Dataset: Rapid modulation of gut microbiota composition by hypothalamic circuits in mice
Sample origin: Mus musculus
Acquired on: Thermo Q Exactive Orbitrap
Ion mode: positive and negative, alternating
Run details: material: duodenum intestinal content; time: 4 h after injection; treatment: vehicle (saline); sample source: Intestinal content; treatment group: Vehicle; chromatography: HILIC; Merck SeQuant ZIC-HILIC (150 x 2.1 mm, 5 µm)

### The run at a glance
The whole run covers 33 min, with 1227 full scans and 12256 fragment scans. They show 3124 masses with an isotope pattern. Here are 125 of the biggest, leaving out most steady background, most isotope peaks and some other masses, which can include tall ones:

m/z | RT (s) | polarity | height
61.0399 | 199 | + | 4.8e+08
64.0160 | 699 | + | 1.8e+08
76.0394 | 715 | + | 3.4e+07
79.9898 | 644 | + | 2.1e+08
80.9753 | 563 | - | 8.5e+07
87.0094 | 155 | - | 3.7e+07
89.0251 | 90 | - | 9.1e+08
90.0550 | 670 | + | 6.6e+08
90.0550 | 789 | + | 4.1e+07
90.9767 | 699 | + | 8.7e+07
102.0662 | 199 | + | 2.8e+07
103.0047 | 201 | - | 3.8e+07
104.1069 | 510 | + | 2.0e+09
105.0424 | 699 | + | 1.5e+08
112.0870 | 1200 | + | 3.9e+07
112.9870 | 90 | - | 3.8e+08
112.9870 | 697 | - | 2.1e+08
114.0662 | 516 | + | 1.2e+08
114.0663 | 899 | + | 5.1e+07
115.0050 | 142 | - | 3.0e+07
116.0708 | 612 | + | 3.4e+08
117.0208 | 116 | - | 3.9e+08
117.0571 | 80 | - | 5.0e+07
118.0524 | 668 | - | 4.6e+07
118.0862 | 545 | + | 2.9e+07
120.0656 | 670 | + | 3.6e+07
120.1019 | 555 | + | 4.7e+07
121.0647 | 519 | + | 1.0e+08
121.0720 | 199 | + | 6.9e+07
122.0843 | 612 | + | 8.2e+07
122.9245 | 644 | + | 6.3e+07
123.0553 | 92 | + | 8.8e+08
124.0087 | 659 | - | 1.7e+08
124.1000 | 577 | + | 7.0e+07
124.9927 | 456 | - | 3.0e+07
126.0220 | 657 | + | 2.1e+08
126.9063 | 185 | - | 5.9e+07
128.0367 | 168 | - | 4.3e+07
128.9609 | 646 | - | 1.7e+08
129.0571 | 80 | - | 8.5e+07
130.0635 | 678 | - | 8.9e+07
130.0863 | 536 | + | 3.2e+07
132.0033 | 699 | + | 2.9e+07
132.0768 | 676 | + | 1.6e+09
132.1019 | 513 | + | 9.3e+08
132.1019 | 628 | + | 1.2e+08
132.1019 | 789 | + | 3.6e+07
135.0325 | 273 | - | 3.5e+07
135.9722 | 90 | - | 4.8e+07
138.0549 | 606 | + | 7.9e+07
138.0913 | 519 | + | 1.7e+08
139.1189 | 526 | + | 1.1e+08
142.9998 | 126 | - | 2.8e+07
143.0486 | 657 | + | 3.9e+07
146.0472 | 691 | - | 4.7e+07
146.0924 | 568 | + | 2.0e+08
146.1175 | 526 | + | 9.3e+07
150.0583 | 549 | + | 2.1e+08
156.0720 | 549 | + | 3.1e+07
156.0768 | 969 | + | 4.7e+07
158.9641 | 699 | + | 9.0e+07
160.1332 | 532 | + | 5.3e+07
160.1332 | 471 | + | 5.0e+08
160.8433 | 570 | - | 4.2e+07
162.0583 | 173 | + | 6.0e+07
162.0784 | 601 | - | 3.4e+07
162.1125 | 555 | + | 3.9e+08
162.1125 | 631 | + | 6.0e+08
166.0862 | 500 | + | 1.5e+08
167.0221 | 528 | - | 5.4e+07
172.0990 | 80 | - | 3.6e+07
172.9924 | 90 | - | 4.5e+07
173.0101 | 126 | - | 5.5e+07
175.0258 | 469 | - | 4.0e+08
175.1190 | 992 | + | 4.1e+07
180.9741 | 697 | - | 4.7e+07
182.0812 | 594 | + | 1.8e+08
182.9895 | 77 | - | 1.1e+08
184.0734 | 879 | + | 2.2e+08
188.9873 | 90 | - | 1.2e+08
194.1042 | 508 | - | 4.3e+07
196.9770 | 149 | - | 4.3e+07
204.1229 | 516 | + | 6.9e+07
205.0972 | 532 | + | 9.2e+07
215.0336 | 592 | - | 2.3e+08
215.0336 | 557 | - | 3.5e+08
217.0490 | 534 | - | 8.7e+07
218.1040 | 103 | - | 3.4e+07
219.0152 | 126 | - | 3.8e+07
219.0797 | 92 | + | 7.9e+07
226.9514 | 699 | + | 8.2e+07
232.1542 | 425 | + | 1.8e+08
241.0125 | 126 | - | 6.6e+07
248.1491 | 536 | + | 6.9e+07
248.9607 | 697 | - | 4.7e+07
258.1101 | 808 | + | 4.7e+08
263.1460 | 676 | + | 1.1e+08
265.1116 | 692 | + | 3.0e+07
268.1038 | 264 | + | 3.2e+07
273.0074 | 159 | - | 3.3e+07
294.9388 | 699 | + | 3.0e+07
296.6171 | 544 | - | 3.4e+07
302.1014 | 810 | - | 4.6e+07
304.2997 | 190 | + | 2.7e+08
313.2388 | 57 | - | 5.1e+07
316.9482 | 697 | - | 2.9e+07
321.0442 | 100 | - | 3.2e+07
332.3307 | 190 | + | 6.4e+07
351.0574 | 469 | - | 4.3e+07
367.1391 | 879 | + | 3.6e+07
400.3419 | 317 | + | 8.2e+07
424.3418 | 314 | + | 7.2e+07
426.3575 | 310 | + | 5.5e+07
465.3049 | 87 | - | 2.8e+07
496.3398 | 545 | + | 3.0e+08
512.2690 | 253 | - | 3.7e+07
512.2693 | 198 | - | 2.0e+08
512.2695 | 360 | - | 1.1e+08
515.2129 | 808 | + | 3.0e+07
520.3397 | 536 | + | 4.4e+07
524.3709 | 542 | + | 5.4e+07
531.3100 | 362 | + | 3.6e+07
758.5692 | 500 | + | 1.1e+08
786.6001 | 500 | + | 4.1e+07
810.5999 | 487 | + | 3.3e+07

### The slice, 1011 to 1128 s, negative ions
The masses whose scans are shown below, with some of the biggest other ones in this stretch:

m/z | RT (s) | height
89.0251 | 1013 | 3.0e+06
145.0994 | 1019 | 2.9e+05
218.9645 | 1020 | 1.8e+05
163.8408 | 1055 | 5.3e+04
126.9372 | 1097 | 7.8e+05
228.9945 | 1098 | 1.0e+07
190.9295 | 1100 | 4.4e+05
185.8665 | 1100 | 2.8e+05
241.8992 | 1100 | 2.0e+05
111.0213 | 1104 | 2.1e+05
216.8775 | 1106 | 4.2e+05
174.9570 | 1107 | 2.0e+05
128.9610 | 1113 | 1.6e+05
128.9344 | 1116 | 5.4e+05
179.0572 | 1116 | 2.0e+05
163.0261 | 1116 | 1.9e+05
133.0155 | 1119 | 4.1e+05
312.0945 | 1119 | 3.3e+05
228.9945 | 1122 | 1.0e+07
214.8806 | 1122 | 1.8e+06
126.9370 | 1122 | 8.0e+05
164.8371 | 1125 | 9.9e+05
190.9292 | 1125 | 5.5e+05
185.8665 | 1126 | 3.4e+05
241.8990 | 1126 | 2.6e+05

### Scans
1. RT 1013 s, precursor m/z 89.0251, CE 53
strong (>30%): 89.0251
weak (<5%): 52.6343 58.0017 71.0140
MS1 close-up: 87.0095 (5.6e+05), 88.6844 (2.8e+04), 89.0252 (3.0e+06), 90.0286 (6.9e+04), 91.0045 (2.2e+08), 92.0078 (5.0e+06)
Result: C3H5O3-; most likely C3H6O3 as [M-H]-. No structure assigned. (p = 0.89).
Chance of each structure for C3H6O3 [M-H]-: Dihydroxyacetone, O=C(CO)CO 0.07; Glyceraldehyde, O=CC(O)CO 0.04; something else 0.89
Assigned peaks: 89.0251 C3H5O3- (precursor); 71.0140 C3H3O2- loss of H2O

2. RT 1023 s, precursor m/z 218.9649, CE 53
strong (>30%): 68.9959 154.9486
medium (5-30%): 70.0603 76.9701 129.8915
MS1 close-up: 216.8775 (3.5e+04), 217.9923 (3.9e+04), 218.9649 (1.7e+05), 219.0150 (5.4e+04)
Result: Likely inorganic or metal-containing ion. (p = 0.65)

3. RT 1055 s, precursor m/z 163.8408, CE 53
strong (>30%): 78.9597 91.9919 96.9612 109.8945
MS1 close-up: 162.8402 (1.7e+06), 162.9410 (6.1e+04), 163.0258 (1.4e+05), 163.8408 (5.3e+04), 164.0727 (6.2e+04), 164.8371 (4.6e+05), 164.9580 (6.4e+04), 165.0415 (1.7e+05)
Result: Likely inorganic or metal-containing ion. (p = 0.80) The spectrum may be mixed.

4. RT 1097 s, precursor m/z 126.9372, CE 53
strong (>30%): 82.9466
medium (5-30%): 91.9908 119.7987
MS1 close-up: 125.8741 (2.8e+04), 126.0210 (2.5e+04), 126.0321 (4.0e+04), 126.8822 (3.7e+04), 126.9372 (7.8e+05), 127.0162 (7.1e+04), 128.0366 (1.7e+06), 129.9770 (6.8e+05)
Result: Likely inorganic or metal-containing ion. This scan alone may not settle the call. (p = 0.78)

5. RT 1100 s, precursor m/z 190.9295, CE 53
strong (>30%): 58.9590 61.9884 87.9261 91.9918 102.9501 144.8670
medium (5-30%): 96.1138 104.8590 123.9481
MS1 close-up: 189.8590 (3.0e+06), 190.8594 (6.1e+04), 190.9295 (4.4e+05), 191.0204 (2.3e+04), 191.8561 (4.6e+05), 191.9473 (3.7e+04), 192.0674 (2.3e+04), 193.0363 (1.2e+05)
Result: Likely inorganic or metal-containing ion. (p = 0.80)

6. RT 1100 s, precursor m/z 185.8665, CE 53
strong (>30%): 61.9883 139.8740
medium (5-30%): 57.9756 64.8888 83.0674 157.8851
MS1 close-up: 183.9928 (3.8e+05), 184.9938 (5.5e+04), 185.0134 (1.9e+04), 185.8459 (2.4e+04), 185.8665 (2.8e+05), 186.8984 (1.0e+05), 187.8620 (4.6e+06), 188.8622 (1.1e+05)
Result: Likely inorganic or metal-containing ion. (p = 0.80)

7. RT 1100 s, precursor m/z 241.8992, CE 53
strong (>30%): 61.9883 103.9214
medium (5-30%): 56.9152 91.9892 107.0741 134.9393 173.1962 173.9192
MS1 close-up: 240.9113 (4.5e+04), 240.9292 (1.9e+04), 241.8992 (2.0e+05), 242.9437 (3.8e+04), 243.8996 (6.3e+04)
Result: Likely inorganic or metal-containing ion. This scan alone may not settle the call. (p = 0.78)

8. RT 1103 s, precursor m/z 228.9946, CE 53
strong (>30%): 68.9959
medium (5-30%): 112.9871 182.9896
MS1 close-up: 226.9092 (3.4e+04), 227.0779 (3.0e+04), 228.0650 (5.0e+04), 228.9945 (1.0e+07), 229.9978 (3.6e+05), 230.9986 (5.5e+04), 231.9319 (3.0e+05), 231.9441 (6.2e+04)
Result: Best ion formula, uncertain: C4H3F6O4-. (p = 0.84).
Assigned peaks: 182.9896 C3HF6O2- loss of CH2O2; 68.9959 CF3- loss of C3H3F3O4

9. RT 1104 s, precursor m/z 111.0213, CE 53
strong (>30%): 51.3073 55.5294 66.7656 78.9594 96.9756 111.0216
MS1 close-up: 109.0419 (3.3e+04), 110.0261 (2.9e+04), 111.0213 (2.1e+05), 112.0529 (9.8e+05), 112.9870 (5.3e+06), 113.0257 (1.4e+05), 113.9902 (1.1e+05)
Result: Likely inorganic or metal-containing ion. This scan alone may not settle the call. (p = 0.78)

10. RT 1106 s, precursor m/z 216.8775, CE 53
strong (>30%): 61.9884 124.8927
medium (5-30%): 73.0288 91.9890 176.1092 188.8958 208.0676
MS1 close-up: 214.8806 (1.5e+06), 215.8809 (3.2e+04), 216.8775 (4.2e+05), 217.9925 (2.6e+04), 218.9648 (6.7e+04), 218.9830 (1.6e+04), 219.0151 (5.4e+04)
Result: Likely inorganic or metal-containing ion. (p = 0.80)

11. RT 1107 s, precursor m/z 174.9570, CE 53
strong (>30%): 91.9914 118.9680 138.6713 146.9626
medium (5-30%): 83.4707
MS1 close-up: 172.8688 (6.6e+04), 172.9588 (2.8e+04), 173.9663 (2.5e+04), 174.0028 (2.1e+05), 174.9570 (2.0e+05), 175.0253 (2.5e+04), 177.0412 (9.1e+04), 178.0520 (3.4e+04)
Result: Likely inorganic or metal-containing ion. This scan alone may not settle the call. (p = 0.78)

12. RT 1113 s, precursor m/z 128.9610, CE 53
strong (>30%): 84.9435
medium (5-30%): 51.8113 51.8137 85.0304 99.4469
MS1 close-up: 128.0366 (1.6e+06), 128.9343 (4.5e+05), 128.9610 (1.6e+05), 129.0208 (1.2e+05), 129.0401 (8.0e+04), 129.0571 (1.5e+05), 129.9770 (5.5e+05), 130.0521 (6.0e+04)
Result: Likely inorganic or metal-containing ion. This scan alone may not settle the call. (p = 0.78) The spectrum may be mixed.

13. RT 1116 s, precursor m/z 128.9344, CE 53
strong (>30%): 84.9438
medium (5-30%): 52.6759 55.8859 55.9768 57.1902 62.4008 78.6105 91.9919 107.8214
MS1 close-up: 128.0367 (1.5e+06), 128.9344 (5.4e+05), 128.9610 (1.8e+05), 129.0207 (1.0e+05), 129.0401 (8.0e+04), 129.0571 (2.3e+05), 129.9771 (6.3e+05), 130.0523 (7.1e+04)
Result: Likely inorganic or metal-containing ion. (p = 0.80) The spectrum may be mixed.

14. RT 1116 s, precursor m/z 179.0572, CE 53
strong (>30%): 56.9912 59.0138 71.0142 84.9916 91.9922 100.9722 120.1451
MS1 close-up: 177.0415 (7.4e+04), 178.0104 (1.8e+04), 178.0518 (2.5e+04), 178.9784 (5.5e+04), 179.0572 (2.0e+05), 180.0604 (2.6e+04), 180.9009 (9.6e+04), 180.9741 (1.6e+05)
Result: C7H7N4O2-; most likely C7H8N4O2 as [M-H]-. No structure assigned. Some main peaks are unassigned, so the spectrum may be mixed.

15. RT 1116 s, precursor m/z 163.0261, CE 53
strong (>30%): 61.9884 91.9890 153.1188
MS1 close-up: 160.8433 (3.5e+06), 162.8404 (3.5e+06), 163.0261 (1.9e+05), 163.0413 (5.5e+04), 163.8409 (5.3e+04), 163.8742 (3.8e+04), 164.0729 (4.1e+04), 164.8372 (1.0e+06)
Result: Best ion formula, uncertain: C6H3N4O2-. The spectrum may be mixed.

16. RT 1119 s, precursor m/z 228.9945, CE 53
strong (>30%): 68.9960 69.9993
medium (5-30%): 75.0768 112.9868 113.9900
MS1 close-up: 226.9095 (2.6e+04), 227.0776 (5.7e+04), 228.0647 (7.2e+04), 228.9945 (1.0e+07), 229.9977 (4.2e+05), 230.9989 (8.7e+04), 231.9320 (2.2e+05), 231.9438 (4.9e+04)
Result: Best ion formula, uncertain: C4H3F6O4-. This scan alone may not settle the call. (p = 0.83).
Assigned peaks: 68.9960 CF3- loss of C3H3F3O4

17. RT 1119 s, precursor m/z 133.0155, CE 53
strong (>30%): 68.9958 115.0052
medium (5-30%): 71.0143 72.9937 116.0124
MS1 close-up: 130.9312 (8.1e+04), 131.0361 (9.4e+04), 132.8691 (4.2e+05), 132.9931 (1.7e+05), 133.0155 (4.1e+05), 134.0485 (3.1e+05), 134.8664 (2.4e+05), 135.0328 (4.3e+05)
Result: Best ion formula, uncertain: C5HN4O-. This scan alone may not settle the call. The spectrum may be mixed.

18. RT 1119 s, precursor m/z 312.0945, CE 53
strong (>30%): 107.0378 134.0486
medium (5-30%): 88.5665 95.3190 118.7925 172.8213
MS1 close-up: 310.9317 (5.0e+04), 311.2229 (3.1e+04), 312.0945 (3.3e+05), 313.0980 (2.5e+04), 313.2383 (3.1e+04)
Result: Best ion formula, uncertain: C11H14N5O6-. (p = 0.51).
Chance of each structure for C10H13N5O4 [M+HCOO]-: Adenosine, Nc1ncnc2c1ncn2C1OC(CO)C(O)C1O 0.11; something else 0.89
Assigned peaks: 134.0486 C7H6N2O-•; 107.0378 C6H5NO-•

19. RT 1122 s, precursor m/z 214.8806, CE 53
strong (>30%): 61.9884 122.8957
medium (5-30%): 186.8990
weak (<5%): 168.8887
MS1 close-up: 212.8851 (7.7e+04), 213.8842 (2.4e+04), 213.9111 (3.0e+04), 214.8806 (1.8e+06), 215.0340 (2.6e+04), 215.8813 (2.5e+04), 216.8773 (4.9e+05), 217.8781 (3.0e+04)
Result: Likely inorganic or metal-containing ion. (p = 0.80)

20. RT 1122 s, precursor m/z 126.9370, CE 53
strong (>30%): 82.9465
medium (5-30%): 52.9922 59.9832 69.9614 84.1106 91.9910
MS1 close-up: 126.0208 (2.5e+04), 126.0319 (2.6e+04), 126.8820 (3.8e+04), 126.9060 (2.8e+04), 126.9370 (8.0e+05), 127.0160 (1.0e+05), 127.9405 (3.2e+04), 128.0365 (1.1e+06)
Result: Likely inorganic or metal-containing ion. This scan alone may not settle the call. (p = 0.78)

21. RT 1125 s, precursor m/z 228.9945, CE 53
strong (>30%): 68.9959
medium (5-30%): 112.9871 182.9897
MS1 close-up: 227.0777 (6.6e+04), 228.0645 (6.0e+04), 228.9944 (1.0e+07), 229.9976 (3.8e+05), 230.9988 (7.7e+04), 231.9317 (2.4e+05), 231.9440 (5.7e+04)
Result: Best ion formula, uncertain: C4H3F6O4-. (p = 0.84).
Assigned peaks: 182.9897 C3HF6O2- loss of CH2O2; 68.9959 CF3- loss of C3H3F3O4

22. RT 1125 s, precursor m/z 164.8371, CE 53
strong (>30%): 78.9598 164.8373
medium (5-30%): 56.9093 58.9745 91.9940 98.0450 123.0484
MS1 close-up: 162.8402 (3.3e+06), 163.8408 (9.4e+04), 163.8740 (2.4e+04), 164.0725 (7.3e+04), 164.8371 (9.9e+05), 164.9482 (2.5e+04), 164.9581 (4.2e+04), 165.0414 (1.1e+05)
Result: Likely inorganic or metal-containing ion. This scan alone may not settle the call. (p = 0.78)

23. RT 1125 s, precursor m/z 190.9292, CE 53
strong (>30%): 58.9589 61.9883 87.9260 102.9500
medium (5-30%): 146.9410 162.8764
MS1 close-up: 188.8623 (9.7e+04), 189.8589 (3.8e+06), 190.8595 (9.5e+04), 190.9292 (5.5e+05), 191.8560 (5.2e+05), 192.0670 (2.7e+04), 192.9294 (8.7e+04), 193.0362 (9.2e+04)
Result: Likely inorganic or metal-containing ion. (p = 0.80)

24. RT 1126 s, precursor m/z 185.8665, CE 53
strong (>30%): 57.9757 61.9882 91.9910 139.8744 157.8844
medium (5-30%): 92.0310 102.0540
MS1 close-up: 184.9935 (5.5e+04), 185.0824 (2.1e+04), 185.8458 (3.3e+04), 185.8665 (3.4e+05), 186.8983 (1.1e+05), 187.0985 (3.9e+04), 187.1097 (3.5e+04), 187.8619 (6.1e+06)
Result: Likely inorganic or metal-containing ion. This scan alone may not settle the call. (p = 0.78)

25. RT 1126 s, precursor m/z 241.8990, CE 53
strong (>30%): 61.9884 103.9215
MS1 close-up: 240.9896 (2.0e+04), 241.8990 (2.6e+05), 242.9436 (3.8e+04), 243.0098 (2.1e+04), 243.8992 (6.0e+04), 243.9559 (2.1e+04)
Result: Likely inorganic or metal-containing ion. This scan alone may not settle the call. (p = 0.78)

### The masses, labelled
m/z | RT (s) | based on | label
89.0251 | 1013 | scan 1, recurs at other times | probably C3H6O3 [M-H]- (perhaps background, or a peak's tail)
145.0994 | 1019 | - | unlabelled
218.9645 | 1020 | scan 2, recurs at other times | probably an inorganic or metal-containing ion (perhaps background, or a peak's tail)
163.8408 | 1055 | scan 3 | probably an inorganic or metal-containing ion
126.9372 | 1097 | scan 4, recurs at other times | probably an inorganic or metal-containing ion (perhaps background, or a peak's tail)
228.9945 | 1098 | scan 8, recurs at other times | tentatively C4H3F6O4- (perhaps background, or a peak's tail)
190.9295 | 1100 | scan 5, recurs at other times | probably an inorganic or metal-containing ion (perhaps background, or a peak's tail)
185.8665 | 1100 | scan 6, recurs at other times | probably an inorganic or metal-containing ion (perhaps background, or a peak's tail)
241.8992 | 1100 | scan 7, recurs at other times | probably an inorganic or metal-containing ion (perhaps background, or a peak's tail)
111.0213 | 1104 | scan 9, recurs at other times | probably an inorganic or metal-containing ion (perhaps background, or a peak's tail)
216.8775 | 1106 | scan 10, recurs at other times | probably an inorganic or metal-containing ion (perhaps background, or a peak's tail)
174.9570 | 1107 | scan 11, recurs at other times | probably an inorganic or metal-containing ion (perhaps background, or a peak's tail)
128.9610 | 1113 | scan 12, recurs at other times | probably an inorganic or metal-containing ion (perhaps background, or a peak's tail)
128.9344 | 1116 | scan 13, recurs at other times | probably an inorganic or metal-containing ion (perhaps background, or a peak's tail)
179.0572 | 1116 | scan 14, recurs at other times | probably C7H8N4O2 [M-H]- (the spectrum may be mixed) (perhaps background, or a peak's tail)
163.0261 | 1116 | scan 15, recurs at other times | tentatively C6H3N4O2- (the spectrum may be mixed) (perhaps background, or a peak's tail)
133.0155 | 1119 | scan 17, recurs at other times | tentatively C5HN4O- (the spectrum may be mixed) (perhaps background, or a peak's tail)
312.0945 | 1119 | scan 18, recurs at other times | tentatively C11H14N5O6- (perhaps background, or a peak's tail)
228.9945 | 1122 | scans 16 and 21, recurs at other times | tentatively C4H3F6O4- (perhaps background, or a peak's tail)
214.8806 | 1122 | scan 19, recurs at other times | probably an inorganic or metal-containing ion (perhaps background, or a peak's tail)
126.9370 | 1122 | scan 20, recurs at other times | probably an inorganic or metal-containing ion (perhaps background, or a peak's tail)
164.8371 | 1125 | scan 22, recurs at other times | probably an inorganic or metal-containing ion (perhaps background, or a peak's tail)
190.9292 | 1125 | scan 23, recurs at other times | probably an inorganic or metal-containing ion (perhaps background, or a peak's tail)
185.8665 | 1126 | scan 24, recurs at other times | probably an inorganic or metal-containing ion (perhaps background, or a peak's tail)
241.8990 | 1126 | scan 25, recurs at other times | probably an inorganic or metal-containing ion (perhaps background, or a peak's tail)